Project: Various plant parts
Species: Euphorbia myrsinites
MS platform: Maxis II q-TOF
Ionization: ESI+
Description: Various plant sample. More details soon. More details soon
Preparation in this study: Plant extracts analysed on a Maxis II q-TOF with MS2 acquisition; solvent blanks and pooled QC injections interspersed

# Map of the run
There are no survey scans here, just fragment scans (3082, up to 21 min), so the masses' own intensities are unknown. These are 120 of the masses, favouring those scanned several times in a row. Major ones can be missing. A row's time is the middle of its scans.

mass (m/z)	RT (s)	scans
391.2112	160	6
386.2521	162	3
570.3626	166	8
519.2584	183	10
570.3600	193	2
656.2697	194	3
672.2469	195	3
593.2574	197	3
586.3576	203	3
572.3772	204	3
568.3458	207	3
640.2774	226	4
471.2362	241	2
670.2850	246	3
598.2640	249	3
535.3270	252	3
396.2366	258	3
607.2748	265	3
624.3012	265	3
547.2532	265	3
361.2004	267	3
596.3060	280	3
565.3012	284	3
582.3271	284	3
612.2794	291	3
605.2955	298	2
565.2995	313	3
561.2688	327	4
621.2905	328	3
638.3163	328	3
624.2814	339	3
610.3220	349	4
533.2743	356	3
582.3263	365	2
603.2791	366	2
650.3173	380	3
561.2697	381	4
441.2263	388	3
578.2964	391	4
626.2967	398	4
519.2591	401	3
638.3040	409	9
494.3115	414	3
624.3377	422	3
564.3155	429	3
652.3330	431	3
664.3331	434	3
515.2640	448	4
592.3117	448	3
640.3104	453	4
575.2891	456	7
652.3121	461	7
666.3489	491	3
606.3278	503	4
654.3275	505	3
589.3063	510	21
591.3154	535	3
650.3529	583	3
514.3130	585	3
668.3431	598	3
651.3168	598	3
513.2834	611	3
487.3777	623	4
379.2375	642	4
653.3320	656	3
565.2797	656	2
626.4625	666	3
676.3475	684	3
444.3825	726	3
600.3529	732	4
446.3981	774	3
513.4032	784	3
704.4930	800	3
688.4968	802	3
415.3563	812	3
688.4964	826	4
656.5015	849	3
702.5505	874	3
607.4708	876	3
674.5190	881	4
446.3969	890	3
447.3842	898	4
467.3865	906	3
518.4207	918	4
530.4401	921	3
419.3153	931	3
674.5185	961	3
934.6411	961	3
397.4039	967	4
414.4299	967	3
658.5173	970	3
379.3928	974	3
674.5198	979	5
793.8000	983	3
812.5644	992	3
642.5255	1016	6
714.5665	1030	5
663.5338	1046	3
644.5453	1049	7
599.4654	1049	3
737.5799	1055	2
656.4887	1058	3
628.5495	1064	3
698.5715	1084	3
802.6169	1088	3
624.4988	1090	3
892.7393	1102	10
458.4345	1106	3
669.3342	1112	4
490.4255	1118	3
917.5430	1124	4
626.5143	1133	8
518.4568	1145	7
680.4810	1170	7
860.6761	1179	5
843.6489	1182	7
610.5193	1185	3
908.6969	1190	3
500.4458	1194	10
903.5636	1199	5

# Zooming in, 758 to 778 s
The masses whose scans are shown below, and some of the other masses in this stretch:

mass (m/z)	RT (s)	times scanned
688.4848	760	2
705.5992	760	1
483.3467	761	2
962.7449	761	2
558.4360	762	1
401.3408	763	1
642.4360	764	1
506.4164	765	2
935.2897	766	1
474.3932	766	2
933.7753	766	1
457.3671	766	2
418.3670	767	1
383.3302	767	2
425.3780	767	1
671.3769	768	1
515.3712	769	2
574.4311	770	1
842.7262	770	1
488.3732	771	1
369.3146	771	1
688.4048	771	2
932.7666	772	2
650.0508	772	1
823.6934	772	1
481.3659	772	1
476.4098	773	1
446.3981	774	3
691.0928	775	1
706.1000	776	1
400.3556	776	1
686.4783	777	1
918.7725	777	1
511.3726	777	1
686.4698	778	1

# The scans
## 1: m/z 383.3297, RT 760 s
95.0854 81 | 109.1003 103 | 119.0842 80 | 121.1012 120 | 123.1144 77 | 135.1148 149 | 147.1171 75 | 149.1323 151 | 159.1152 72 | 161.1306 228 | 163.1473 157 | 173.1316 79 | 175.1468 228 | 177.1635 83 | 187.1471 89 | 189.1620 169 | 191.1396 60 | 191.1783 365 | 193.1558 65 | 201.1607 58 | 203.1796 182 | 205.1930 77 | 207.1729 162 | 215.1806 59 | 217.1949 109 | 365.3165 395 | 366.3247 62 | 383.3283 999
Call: Composition C27H43O+; not identified further.
Fragment ions: 383.3283 precursor; 366.3247 C27H42+•; 365.3165 C27H41+ (loss of H2O); 217.1949 C16H25+; 207.1729 C14H23O+; 205.1930 C15H25+; 203.1796 C15H23+; 191.1783 C14H23+; 189.1620 C14H21+; 187.1471 C14H19+; 177.1635 C13H21+; 175.1468 C13H19+; 173.1316 C13H17+; 163.1473 C12H19+; 159.1152 C12H15+; 147.1171 C11H15+; 119.0842 C9H11+; 109.1003 C8H13+; 95.0854 C7H11+

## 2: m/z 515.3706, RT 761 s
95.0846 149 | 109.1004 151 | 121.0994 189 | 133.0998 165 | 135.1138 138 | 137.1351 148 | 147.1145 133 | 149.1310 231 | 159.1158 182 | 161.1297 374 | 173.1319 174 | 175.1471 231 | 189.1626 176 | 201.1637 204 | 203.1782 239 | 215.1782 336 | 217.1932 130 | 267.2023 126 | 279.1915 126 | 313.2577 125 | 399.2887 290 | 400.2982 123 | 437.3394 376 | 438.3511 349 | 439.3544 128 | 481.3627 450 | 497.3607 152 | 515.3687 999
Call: Composition C32H51O5+; not identified further. Class: Prenol lipids.
Fragment ions: 515.3687 precursor; 497.3607 C32H49O4+ (loss of H2O); 437.3394 C30H45O2+ (loss of C2H6O3); 399.2887 C26H39O3+; 217.1932 C16H25+; 215.1782 C16H23+; 203.1782 C15H23+; 201.1637 C15H21+; 189.1626 C14H21+; 175.1471 C13H19+; 173.1319 C13H17+; 159.1158 C12H15+; 109.1004 C8H13+; 95.0846 C7H11+

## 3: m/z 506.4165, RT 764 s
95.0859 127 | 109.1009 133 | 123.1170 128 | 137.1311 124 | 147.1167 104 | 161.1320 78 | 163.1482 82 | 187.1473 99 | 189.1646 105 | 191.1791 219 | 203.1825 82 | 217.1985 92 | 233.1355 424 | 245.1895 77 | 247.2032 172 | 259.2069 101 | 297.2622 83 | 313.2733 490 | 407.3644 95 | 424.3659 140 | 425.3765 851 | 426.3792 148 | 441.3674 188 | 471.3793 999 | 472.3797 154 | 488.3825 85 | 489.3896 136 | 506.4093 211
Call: Precursor loses NH3 to 489.3896, H2O + NH3 to 471.3793. Fragments with one fitting formula: 163.1482 C12H19+, 147.1167 C11H15+, 137.1311 C10H17+, 123.1170 C9H15+, 109.1009 C8H13+, 95.0859 C7H11+. Candidate ion formulas, none certain: C31H56NO4+, score 0.35.

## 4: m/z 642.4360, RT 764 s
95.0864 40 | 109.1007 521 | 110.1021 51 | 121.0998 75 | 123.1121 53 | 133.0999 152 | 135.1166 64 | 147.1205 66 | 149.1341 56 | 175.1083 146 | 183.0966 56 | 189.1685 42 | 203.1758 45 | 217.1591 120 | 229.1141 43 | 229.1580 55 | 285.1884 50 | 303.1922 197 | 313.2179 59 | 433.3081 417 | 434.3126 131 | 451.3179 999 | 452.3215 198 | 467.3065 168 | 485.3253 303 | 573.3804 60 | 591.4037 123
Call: Fragments with one fitting formula: 135.1166 C10H15+, 109.1007 C8H13+.

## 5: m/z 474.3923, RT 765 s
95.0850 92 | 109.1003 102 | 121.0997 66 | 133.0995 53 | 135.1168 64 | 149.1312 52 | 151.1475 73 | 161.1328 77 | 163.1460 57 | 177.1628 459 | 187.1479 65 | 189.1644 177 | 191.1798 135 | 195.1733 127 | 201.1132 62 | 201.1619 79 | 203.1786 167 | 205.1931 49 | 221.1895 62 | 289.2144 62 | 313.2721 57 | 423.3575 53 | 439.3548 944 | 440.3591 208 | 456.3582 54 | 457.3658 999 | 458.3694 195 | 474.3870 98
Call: Composition C30H52NO3+; not identified further.
Fragment ions: 474.3870 precursor; 457.3658 C30H49O3+ (loss of NH3); 439.3548 C30H47O2+ (loss of H2O + NH3); 313.2721 C19H37O3+; 289.2144 C19H29O2+; 221.1895 C15H25O+; 205.1931 C15H25+; 203.1786 C15H23+; 201.1619 C15H21+; 195.1733 C13H23O+; 187.1479 C14H19+; 177.1628 C13H21+; 151.1475 C11H19+; 135.1168 C10H15+; 109.1003 C8H13+; 95.0850 C7H11+

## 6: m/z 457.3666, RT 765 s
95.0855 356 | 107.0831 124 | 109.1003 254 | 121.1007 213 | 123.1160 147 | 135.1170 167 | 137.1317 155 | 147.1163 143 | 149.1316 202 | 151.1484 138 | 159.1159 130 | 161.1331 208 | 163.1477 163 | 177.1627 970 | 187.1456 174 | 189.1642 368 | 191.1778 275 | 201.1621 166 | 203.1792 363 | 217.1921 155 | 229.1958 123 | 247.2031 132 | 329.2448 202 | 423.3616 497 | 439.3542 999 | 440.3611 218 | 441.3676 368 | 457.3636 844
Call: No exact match. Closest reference: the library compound, C=C(C)C1CCC2(COC(C)=O)CCC3(C)C(CCC4C5(C)CCC(=O)C(C)(C)C5CCC43C)C12 ([M+H]+ 483.3833), shifted by -26.0157 (-C2H2). That gives C30H48O3 ([M+H]+). Most simply C2H2 fewer, position undetermined. Treat the relationship as a lead only.
Fragment ions: 457.3636 precursor; 439.3542 C30H47O2+ (loss of H2O); 203.1792 C15H23+; 201.1621 C15H21+; 191.1778 C14H23+; 177.1627 C13H21+; 163.1477 C12H19+; 159.1159 C12H15+; 147.1163 C11H15+; 137.1317 C10H17+; 135.1170 C10H15+; 123.1160 C9H15+; 109.1003 C8H13+; 95.0855 C7H11+

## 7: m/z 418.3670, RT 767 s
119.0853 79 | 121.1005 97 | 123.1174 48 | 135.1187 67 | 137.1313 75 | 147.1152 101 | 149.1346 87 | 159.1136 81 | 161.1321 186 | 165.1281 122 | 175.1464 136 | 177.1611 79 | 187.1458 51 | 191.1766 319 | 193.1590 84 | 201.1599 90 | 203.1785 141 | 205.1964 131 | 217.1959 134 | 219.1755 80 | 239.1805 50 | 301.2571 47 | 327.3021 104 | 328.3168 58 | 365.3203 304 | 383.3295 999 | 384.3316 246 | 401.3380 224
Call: Likely formula C27H44O2 ([M+NH4]+, ion C27H48NO2+).
Fragment ions: 401.3380 C27H45O2+ (loss of NH3); 383.3295 C27H43O+ (loss of H2O + NH3); 365.3203 C27H41+ (loss of 2 H2O + NH3); 327.3021 C24H39+ (loss of C3H9NO2); 203.1785 C15H23+; 175.1464 C13H19+; 147.1152 C11H15+; 137.1313 C10H17+; 119.0853 C9H11+

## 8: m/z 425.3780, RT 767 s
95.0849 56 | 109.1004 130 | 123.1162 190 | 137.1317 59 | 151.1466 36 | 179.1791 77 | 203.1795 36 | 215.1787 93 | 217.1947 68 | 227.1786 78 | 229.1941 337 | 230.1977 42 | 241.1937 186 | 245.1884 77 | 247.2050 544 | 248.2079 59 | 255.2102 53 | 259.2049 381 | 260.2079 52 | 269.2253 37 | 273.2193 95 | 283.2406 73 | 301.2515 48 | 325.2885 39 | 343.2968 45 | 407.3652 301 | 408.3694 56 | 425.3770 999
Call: Composition C30H49O+; not identified further.
Fragment ions: 425.3770 precursor; 407.3652 C30H47+ (loss of H2O); 343.2968 C24H39O+ (loss of C6H10); 325.2885 C24H37+; 301.2515 C21H33O+; 283.2406 C21H31+; 273.2193 C19H29O+; 269.2253 C20H29+; 259.2049 C18H27O+; 255.2102 C19H27+; 247.2050 C17H27O+; 245.1884 C17H25O+; 241.1937 C18H25+; 229.1941 C17H25+; 227.1786 C17H23+; 217.1947 C16H25+; 215.1787 C16H23+; 203.1795 C15H23+; 179.1791 C13H23+; 151.1466 C11H19+; 137.1317 C10H17+; 123.1162 C9H15+; 109.1004 C8H13+; 95.0849 C7H11+

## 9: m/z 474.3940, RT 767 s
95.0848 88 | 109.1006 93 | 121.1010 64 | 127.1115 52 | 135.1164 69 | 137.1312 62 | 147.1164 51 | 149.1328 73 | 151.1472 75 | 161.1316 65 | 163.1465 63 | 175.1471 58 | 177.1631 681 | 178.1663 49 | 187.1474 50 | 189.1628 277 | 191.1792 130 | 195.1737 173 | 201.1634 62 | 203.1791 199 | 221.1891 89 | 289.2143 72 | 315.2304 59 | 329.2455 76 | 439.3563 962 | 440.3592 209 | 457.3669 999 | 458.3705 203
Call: Composition C30H52NO3+; not identified further.
Fragment ions: 457.3669 C30H49O3+ (loss of NH3); 439.3563 C30H47O2+ (loss of H2O + NH3); 329.2455 C22H33O2+; 315.2304 C21H31O2+; 289.2143 C19H29O2+; 221.1891 C15H25O+; 203.1791 C15H23+; 201.1634 C15H21+; 195.1737 C13H23O+; 191.1792 C14H23+; 189.1628 C14H21+; 187.1474 C14H19+; 177.1631 C13H21+; 175.1471 C13H19+; 163.1465 C12H19+; 151.1472 C11H19+; 147.1164 C11H15+; 137.1312 C10H17+; 135.1164 C10H15+; 127.1115 C8H15O+; 109.1006 C8H13+; 95.0848 C7H11+

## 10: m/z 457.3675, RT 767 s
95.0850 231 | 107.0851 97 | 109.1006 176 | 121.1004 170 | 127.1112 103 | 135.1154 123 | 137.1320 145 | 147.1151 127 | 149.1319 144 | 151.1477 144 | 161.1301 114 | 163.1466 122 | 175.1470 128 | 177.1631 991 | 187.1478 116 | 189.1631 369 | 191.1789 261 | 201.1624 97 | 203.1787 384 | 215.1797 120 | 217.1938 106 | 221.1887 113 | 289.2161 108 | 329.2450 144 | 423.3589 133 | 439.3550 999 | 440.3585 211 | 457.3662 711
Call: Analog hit: a known compound | C=C(C)C1CCC2(COC(C)=O)CCC3(C)C(CCC4C5(C)CCC(=O)C(C)(C)C5CCC43C)C12 | [M+H]+ | delta -26.0157 | -C2H2. So [M+H]+ of C30H48O3. Reads as C2H2 fewer. The formula is firmer than the structure.
Fragment ions: 457.3662 precursor; 439.3550 C30H47O2+ (loss of H2O); 217.1938 C16H25+; 215.1797 C16H23+; 203.1787 C15H23+; 201.1624 C15H21+; 191.1789 C14H23+; 189.1631 C14H21+; 187.1478 C14H19+; 177.1631 C13H21+; 175.1470 C13H19+; 163.1466 C12H19+; 151.1477 C11H19+; 137.1320 C10H17+; 135.1154 C10H15+; 127.1112 C8H15O+; 109.1006 C8H13+; 107.0851 C8H11+; 95.0850 C7H11+

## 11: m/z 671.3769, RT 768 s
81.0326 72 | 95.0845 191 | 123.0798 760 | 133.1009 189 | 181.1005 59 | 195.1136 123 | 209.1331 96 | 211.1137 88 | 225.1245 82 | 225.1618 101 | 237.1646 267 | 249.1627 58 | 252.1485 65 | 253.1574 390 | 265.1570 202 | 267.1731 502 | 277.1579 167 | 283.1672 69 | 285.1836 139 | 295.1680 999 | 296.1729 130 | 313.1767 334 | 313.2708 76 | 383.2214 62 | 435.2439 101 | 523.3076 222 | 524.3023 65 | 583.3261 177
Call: Ion formula probably C38H55O10+.
Fragment ions: 583.3261 C34H47O8+ (loss of C4H8O2); 383.2214 C24H31O4+; 313.2708 C19H37O3+; 313.1767 C20H25O3+; 295.1680 C20H23O2+; 285.1836 C19H25O2+; 283.1672 C19H23O2+; 277.1579 C20H21O+; 267.1731 C19H23O+; 265.1570 C19H21O+; 253.1574 C18H21O+; 249.1627 C19H21+; 225.1618 C17H21+; 181.1005 C14H13+; 123.0798 C8H11O+; 95.0845 C7H11+; 81.0326 C5H5O+

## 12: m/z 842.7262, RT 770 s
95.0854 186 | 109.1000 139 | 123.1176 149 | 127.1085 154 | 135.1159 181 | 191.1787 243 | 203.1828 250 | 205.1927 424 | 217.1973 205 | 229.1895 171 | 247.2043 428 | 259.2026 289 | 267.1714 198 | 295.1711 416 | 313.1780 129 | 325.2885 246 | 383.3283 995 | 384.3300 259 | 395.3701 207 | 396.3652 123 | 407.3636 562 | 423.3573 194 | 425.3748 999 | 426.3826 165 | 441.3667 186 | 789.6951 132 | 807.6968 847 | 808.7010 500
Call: Fragments with one fitting formula: 135.1159 C10H15+, 109.1000 C8H13+, 95.0854 C7H11+.

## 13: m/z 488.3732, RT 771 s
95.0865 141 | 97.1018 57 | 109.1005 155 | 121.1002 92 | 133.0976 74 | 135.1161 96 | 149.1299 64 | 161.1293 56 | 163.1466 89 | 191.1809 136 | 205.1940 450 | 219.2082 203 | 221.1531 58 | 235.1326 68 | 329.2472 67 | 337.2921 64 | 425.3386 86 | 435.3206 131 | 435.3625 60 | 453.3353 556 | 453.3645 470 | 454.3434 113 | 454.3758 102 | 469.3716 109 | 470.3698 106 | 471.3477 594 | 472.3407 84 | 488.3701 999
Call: Ion formula probably C30H50NO4+.

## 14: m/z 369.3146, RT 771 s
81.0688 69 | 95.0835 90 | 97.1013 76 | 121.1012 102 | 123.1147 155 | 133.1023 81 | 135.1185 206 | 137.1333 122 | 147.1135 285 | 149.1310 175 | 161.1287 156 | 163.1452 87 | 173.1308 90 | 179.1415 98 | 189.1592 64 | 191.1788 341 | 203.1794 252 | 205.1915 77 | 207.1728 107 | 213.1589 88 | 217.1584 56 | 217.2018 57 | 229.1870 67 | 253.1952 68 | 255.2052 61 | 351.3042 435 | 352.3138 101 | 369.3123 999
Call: Ion formula probably C26H41O+.

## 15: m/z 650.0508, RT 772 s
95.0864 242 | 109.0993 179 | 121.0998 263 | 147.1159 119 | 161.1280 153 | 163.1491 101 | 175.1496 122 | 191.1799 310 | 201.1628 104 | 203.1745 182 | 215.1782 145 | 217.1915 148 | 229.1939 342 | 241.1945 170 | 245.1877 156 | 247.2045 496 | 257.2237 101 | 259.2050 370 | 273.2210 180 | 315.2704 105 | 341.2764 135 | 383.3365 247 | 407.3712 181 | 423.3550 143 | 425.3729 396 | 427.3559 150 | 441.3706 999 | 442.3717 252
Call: Fragments with one fitting formula: 147.1159 C11H15+.

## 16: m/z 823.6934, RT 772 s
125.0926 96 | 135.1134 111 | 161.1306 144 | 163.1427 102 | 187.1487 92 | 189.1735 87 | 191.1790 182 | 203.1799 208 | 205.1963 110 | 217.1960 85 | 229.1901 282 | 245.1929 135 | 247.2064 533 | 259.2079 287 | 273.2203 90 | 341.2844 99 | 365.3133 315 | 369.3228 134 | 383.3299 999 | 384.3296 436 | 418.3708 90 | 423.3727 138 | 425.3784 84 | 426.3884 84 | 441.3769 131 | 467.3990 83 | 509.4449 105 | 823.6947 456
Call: Fragments with one fitting formula: 163.1427 C7H19N2O2+.

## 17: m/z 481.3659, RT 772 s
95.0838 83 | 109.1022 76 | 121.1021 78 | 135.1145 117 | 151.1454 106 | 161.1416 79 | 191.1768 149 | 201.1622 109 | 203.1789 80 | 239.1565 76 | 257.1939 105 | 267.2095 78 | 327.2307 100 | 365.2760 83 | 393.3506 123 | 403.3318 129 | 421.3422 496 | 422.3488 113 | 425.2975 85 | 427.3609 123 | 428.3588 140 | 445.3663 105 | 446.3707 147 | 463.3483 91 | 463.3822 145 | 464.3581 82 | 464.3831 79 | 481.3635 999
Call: Ion formula probably C32H49O3+. Another ion of the same compound would help confirm this.

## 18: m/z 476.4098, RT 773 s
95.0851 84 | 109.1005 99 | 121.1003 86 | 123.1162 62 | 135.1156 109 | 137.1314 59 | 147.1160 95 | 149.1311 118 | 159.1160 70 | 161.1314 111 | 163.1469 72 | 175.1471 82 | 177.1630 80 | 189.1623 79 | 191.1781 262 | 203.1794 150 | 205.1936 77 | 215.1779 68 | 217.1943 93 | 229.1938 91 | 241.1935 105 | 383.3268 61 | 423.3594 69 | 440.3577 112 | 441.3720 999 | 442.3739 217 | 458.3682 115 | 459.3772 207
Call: Likely formula C30H50O3 ([M+NH4]+, ion C30H54NO3+).
Fragment ions: 441.3720 C30H49O2+ (loss of H2O + NH3); 423.3594 C30H47O+ (loss of 2 H2O + NH3); 383.3268 C27H43O+; 241.1935 C18H25+; 229.1938 C17H25+; 217.1943 C16H25+; 215.1779 C16H23+; 205.1936 C15H25+; 203.1794 C15H23+; 191.1781 C14H23+; 189.1623 C14H21+; 177.1630 C13H21+; 175.1471 C13H19+; 163.1469 C12H19+; 159.1160 C12H15+; 147.1160 C11H15+; 137.1314 C10H17+; 135.1156 C10H15+; 123.1162 C9H15+; 109.1005 C8H13+; 95.0851 C7H11+

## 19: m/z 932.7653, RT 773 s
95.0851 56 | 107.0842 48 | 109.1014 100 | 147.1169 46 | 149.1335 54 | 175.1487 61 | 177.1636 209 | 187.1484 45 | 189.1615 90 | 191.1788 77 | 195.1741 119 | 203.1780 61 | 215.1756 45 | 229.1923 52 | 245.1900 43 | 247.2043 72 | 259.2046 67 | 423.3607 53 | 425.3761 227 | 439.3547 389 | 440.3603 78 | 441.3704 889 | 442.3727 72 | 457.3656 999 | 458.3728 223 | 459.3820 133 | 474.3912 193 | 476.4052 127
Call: Fragments with one fitting formula: 109.1014 C8H13+, 95.0851 C7H11+.

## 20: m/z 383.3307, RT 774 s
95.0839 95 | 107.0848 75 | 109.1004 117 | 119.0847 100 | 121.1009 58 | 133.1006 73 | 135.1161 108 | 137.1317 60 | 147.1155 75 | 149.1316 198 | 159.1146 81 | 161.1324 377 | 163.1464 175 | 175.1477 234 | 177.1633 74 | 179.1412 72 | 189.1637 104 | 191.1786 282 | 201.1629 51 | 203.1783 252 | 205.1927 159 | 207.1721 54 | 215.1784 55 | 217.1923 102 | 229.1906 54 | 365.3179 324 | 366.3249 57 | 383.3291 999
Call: Composition C27H43O+; not identified further.
Fragment ions: 383.3291 precursor; 366.3249 C27H42+•; 365.3179 C27H41+ (loss of H2O); 215.1784 C16H23+; 203.1783 C15H23+; 201.1629 C15H21+; 191.1786 C14H23+; 189.1637 C14H21+; 179.1412 C12H19O+; 177.1633 C13H21+; 175.1477 C13H19+; 163.1464 C12H19+; 147.1155 C11H15+; 137.1317 C10H17+; 135.1161 C10H15+; 119.0847 C9H11+; 109.1004 C8H13+; 107.0848 C8H11+

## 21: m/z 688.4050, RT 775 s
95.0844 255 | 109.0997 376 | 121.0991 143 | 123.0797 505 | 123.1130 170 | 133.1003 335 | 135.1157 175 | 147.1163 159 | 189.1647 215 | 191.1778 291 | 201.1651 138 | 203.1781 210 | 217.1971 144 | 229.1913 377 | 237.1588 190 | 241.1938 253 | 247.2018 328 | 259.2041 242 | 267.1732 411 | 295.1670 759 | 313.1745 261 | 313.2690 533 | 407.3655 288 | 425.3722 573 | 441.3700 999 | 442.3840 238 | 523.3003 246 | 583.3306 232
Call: Ion formula probably C38H58NO10+.
Fragment ions: 583.3306 C30H49NO10+•; 523.3003 C32H43O6+; 441.3700 C30H49O2+; 407.3655 C30H47+; 295.1670 C20H23O2+; 267.1732 C19H23O+; 259.2041 C18H27O+; 241.1938 C18H25+; 203.1781 C15H23+; 191.1778 C14H23+; 147.1163 C11H15+; 135.1157 C10H15+; 123.0797 C8H11O+; 109.0997 C8H13+; 95.0844 C7H11+

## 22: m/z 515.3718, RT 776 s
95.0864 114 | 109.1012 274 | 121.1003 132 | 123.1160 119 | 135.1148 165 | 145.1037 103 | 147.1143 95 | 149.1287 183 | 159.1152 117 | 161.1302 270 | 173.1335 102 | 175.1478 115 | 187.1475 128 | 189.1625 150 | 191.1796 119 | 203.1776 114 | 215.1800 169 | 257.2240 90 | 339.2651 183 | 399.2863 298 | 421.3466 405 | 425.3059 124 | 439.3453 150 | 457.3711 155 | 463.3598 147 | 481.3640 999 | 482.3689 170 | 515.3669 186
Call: Composition C32H51O5+; not identified further.

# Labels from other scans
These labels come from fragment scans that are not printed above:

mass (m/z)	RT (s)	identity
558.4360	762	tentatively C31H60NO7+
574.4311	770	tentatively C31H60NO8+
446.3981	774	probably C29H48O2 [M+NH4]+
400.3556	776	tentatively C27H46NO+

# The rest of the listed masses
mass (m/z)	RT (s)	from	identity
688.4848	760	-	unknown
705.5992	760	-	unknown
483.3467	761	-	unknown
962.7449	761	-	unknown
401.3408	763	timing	probably [M+H]+ of the molecule that gives 418.3670 (C27H44O2)
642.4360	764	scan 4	unknown
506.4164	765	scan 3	unknown
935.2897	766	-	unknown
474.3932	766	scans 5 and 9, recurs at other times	C30H52NO3+ (perhaps background, or a peak's tail)
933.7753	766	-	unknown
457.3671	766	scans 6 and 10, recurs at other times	probably C30H48O3 [M+H]+ (perhaps background, or a peak's tail)
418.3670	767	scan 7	probably C27H44O2 [M+NH4]+
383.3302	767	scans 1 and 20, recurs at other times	C27H43O+ (perhaps background, or a peak's tail)
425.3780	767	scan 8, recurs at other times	C30H49O+ (perhaps background, or a peak's tail)
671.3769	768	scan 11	tentatively C38H55O10+
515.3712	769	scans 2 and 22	C32H51O5+
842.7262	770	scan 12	unknown
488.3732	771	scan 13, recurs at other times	tentatively C30H50NO4+ (perhaps background, or a peak's tail)
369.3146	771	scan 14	tentatively C26H41O+
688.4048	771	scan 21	tentatively C38H58NO10+
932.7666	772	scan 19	unknown
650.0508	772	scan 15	unknown
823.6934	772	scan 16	unknown
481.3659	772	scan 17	tentatively C32H49O3+
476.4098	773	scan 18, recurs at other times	probably C30H50O3 [M+NH4]+ (perhaps background, or a peak's tail)
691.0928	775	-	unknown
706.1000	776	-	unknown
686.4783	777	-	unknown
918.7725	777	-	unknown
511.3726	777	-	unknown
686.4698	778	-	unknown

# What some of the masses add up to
- At 767 s, 2 masses probably come from one molecule, C27H44O2: 418.3670 [M+NH4]+ and 401.3408 [M+H]+.